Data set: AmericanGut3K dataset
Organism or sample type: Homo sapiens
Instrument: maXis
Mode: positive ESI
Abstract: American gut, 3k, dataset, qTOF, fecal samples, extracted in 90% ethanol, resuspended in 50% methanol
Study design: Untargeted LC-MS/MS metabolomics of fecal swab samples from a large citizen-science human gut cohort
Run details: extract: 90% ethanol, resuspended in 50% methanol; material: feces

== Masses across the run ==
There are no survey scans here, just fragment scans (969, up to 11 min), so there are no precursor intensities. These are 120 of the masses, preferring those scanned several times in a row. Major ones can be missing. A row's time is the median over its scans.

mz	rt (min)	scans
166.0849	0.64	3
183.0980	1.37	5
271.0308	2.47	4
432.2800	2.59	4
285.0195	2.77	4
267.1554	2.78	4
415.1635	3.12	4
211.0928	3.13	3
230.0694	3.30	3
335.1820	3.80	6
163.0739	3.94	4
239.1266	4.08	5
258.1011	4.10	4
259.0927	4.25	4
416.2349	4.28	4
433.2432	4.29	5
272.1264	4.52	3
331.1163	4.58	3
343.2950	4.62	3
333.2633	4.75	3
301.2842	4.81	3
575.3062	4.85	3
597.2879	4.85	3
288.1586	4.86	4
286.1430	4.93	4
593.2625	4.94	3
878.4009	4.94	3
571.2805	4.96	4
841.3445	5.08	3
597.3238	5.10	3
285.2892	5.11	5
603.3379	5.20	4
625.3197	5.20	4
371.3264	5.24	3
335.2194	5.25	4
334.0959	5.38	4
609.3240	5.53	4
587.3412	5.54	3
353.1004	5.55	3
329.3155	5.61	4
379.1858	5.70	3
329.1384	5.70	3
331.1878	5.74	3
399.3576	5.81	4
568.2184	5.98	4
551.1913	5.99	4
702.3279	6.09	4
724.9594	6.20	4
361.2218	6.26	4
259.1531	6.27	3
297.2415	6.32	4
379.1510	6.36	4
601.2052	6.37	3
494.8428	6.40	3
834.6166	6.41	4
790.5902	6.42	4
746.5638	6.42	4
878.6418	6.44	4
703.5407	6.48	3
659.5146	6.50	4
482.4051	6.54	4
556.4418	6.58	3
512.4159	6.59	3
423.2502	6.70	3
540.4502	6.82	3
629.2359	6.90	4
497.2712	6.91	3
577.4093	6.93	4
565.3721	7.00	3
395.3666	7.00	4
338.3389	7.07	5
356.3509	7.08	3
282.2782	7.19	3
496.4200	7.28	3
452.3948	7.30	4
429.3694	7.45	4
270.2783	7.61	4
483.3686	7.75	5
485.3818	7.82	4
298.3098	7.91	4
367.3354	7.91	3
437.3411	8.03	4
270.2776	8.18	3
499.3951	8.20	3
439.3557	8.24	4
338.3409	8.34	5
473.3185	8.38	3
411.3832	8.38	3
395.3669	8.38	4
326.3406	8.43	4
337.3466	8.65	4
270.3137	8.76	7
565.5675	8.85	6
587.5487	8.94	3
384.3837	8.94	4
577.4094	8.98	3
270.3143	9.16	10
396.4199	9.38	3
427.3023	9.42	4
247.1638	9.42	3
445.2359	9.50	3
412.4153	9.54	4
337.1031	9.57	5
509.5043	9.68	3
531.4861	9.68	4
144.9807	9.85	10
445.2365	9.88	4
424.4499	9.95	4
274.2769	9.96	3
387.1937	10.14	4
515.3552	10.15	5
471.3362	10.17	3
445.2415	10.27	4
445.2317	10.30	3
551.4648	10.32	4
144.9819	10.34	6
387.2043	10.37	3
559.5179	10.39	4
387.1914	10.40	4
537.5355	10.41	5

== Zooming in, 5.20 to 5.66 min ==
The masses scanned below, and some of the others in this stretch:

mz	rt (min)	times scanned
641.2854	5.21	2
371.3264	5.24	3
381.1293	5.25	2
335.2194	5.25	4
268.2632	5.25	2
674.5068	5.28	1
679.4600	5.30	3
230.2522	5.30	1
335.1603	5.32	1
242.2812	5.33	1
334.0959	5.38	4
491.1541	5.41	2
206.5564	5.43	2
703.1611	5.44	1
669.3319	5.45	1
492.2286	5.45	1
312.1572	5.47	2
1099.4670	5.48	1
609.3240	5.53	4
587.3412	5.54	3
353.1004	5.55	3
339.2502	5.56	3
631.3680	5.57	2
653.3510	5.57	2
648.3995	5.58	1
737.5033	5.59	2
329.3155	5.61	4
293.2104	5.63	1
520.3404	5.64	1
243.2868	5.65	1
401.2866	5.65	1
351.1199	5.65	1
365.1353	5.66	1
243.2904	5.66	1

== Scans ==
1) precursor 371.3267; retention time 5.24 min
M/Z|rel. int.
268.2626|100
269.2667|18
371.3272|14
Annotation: Ion formula probably C21H43N2O3+. Confidence 0.77.
Assigned peaks: 371.3272 precursor; 268.2626 C17H34NO+ (loss of C4H9NO2)

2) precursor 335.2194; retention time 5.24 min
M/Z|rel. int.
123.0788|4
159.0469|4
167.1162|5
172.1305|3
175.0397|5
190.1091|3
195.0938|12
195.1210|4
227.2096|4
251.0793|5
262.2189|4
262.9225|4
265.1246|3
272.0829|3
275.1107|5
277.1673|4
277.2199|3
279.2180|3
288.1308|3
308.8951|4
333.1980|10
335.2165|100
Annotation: Ion formula probably C18H32NaO4+. A better scan would help confirm this.

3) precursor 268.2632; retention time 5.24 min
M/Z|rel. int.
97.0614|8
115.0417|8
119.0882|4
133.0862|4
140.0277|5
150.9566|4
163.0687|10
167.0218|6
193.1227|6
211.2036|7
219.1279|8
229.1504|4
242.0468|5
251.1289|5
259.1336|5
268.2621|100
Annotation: Ion formula probably C17H34NO+. A better scan would help confirm this.

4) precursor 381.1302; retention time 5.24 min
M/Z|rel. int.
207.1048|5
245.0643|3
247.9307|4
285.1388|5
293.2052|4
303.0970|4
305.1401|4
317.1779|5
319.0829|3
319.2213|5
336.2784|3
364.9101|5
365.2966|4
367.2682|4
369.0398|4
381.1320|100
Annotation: Ion formula probably C20H22NaO6+. A better scan would help confirm this.

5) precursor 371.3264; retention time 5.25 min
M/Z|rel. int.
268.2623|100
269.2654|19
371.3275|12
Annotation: Ion formula probably C21H43N2O3+. Confidence 0.77.
Assigned peaks: 371.3275 precursor; 268.2623 C17H34NO+ (loss of C4H9NO2)

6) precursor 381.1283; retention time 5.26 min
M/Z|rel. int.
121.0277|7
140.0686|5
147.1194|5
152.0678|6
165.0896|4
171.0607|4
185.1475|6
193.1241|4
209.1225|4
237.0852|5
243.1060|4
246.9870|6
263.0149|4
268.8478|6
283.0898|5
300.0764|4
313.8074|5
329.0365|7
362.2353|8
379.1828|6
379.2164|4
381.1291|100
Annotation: Ion formula probably C20H22NaO6+. A better scan would help confirm this.

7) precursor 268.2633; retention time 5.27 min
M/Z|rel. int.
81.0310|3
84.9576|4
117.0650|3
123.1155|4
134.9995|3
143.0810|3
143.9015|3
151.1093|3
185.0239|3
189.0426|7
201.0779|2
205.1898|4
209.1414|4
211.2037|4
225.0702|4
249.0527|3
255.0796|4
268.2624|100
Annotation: Ion formula probably C17H34NO+. A better scan would help confirm this.

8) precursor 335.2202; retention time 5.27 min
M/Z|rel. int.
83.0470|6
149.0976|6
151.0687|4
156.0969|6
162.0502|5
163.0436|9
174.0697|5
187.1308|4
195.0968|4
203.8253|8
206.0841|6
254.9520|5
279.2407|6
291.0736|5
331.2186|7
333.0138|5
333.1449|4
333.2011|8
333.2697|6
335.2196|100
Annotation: Ion formula probably C20H31O4+. A better scan would help confirm this.

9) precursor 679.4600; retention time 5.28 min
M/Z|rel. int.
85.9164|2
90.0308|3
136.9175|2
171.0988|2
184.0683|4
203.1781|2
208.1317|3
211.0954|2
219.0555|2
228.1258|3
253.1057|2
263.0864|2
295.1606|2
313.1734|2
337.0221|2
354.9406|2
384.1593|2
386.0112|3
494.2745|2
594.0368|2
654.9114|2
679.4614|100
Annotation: The ion is C33H68NaO12+. This ion alone may not settle the call.

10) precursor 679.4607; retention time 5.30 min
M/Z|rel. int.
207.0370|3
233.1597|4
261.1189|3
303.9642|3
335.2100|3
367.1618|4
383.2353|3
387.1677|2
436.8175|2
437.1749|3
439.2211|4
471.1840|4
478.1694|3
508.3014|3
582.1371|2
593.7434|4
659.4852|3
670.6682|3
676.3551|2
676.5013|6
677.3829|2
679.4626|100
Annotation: The ion is C33H68NaO12+. This ion alone may not settle the call.

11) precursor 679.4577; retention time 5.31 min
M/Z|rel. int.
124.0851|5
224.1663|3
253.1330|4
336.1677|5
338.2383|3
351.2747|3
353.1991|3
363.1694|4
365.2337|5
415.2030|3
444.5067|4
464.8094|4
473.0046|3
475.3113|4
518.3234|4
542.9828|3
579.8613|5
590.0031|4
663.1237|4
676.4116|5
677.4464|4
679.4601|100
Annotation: Ion formula probably C33H68NaO12+. This ion alone may not settle the call.

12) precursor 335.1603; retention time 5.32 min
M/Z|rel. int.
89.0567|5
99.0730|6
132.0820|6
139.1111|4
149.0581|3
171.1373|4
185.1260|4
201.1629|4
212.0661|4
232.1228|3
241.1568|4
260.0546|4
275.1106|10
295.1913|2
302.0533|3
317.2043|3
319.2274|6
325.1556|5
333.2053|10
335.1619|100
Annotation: Ion formula probably C20H24NaO3+. This ion alone may not settle the call.

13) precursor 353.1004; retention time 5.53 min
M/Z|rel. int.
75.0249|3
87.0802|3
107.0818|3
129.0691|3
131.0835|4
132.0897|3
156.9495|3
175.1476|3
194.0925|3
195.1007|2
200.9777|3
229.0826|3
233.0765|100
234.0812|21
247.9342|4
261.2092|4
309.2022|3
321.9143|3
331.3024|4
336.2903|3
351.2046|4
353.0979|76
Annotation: C18H18NaO6+; most likely C18H18O6 as [M+Na]+. No structure assigned. A better scan would help confirm this. Confidence 0.71.
Assigned peaks: 353.0979 precursor; 233.0765 C11H14NaO4+ (loss of C7H4O2)
Ranked candidates for C18H18O6 [M+Na]+: O=C(OCCOCCOC(=O)c1ccccc1O)c1ccccc1 (in silico) 0.14; something else 0.86

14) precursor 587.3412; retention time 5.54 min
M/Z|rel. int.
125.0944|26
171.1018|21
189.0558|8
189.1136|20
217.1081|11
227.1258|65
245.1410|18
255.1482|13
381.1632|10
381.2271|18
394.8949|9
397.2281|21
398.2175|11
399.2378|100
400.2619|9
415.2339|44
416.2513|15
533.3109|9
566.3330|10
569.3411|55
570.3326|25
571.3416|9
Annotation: Ion formula probably C30H51O11+. This spectrum alone may not be enough to confirm it.

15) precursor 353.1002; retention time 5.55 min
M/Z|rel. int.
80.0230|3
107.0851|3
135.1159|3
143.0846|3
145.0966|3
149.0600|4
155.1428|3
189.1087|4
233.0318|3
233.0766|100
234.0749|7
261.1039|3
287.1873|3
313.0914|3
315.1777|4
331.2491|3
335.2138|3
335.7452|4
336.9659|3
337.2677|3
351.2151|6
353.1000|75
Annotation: C18H18NaO6+; most likely C18H18O6 as [M+Na]+. No structure assigned. A better scan would help confirm this. Confidence 0.71.
Assigned peaks: 353.1000 precursor; 233.0766 C11H14NaO4+ (loss of C7H4O2); 149.0600 C9H9O2+
Ranked candidates for C18H18O6 [M+Na]+: O=C(OCCOCCOC(=O)c1ccccc1O)c1ccccc1 (in silico) 0.14; something else 0.86

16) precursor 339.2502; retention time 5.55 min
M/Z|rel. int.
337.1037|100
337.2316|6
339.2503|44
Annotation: Ion formula probably C18H36NaO4+. Much of the strong signal is not assigned to this ion.

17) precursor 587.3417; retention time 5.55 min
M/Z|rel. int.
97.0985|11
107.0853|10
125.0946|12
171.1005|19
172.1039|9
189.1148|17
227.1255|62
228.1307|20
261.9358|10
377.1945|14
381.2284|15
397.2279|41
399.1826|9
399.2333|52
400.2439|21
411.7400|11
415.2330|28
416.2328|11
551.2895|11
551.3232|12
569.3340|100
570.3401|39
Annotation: Ion formula probably C30H51O11+. This spectrum alone may not be enough to confirm it. Much of the strong signal is not assigned to this ion.

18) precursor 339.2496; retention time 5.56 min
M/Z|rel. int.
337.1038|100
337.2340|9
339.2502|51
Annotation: Ion formula probably C18H36NaO4+. Much of the strong signal is not assigned to this ion.

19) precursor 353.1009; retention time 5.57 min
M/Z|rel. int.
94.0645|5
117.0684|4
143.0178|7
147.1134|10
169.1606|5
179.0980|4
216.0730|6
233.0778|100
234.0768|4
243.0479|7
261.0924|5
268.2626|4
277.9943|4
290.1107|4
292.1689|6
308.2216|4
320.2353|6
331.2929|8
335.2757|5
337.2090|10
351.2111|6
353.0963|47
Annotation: C18H18NaO6+; most likely C18H18O6 as [M+Na]+. No structure assigned. A better scan would help confirm this. Confidence 0.71.
Assigned peaks: 353.0963 precursor; 233.0778 C11H14NaO4+ (loss of C7H4O2)
Ranked candidates for C18H18O6 [M+Na]+: O=C(OCCOCCOC(=O)c1ccccc1O)c1ccccc1 (in silico) 0.14; something else 0.86

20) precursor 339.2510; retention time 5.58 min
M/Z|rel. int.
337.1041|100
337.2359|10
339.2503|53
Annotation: Ion formula probably C18H36NaO4+. Much of the strong signal is not assigned to this ion.

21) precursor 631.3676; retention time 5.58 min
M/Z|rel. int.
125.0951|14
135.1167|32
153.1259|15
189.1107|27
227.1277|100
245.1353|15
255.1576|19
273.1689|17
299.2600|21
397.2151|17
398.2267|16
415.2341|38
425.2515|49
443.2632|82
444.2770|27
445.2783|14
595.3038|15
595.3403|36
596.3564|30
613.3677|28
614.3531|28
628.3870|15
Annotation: By mass alone: 135.1167 C10H15+.

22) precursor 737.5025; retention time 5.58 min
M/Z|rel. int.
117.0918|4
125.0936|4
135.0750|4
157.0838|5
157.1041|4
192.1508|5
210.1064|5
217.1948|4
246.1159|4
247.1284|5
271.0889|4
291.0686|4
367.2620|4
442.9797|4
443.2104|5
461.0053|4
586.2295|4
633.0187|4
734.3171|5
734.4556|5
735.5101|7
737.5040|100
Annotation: Ion formula probably C36H74NaO13+. This ion alone may not settle the call.

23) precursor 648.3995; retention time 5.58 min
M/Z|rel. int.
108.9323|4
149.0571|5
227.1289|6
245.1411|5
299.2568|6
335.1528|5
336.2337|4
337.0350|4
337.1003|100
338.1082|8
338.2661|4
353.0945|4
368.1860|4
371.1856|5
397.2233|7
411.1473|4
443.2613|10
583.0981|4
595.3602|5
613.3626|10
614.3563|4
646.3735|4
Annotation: Ion formula probably C38H54N3O6+. This ion alone may not settle the call. Confidence 0.56.
Assigned peaks: 614.3563 C37H48N3O5+; 613.3626 C38H49N2O5+ (loss of H2O + NH3); 371.1856 C22H27O5+; 335.1528 C24H19N2+; 299.2568 C18H35O3+

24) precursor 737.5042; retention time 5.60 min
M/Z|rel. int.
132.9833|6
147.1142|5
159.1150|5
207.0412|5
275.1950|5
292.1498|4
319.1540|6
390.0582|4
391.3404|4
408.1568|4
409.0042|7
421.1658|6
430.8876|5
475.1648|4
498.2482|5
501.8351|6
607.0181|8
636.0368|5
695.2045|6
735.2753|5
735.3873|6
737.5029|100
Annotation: Ion formula probably C36H74NaO13+. This ion alone may not settle the call.

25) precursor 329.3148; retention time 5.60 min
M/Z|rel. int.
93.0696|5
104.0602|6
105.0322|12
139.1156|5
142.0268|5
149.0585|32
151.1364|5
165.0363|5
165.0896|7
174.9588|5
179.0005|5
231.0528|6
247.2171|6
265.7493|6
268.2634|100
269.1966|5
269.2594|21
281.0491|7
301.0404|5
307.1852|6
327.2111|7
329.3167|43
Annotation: C19H41N2O2+; most likely C19H40N2O2 as [M+H]+. No structure assigned. A better scan would help confirm this. Confidence 0.85.
Assigned peaks: 329.3167 precursor; 269.2594 C16H33N2O+ (loss of C3H8O); 268.2634 C17H34NO+ (loss of C2H7NO); 93.0696 C7H9+
Ranked candidates for C19H40N2O2 [M+H]+: N,N-dimethyl-3-(tetradecanoylamino)propan-1-amine oxide, CCCCCCCCCCCCCC(=O)NCCC[N+](C)(C)[O-] 0.24; 6-(2-hydroxyethylamino)-N-undecylhexanamide, CCCCCCCCCCCNC(=O)CCCCCNCCO 0.03; something else 0.73

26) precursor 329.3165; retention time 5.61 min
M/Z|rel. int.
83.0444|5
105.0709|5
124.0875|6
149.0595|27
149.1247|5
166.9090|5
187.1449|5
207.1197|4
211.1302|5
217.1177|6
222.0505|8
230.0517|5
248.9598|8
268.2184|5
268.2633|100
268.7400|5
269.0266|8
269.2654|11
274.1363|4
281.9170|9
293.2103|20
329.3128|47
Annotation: C19H41N2O2+; most likely C19H40N2O2 as [M+H]+. No structure assigned. A better scan would help confirm this. Confidence 0.86.
Assigned peaks: 329.3128 precursor; 268.2633 C17H34NO+ (loss of C2H7NO); 187.1449 C9H19N2O2+ (loss of C10H22)
Ranked candidates for C19H40N2O2 [M+H]+: N,N-dimethyl-3-(tetradecanoylamino)propan-1-amine oxide, CCCCCCCCCCCCCC(=O)NCCC[N+](C)(C)[O-] 0.24; 6-(2-hydroxyethylamino)-N-undecylhexanamide, CCCCCCCCCCCNC(=O)CCCCCNCCO 0.03; something else 0.73

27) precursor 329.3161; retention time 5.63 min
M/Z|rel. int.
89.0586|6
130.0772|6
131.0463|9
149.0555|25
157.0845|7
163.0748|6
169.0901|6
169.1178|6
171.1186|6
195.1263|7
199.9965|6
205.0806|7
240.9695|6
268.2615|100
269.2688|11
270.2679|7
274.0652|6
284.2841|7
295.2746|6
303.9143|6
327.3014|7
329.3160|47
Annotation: C19H41N2O2+; most likely C19H40N2O2 as [M+H]+. No structure assigned. Confidence 0.92.
Assigned peaks: 329.3160 precursor; 295.2746 C18H35N2O+; 268.2615 C17H34NO+ (loss of C2H7NO)
Ranked candidates for C19H40N2O2 [M+H]+: N,N-dimethyl-3-(tetradecanoylamino)propan-1-amine oxide, CCCCCCCCCCCCCC(=O)NCCC[N+](C)(C)[O-] 0.29; 6-(2-hydroxyethylamino)-N-undecylhexanamide, CCCCCCCCCCCNC(=O)CCCCCNCCO 0.03; something else 0.68

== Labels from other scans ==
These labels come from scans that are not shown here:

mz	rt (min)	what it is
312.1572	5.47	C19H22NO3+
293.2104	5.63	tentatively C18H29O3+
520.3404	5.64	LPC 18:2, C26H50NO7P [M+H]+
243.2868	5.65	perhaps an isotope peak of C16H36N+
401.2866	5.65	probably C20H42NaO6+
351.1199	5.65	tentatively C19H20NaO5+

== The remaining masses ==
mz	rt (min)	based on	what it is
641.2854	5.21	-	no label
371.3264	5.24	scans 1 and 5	tentatively C21H43N2O3+
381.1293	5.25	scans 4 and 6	tentatively C20H22NaO6+
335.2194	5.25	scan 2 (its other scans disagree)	tentatively C18H32NaO4+
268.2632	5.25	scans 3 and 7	tentatively C17H34NO+
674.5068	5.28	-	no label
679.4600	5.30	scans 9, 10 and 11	probably C33H68NaO12+
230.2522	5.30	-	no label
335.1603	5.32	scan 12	tentatively C20H24NaO3+
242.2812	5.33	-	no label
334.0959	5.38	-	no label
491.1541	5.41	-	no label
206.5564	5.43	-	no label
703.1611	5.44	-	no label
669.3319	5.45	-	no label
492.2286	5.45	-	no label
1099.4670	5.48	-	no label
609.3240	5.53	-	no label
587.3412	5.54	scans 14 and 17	tentatively C30H51O11+
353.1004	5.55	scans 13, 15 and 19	probably C18H18O6 [M+Na]+
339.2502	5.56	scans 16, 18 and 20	tentatively C18H36NaO4+ (the spectrum may be mixed)
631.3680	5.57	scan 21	no label
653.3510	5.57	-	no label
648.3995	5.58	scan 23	tentatively C38H54N3O6+
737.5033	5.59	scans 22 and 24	tentatively C36H74NaO13+
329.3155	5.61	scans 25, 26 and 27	probably C19H40N2O2 [M+H]+
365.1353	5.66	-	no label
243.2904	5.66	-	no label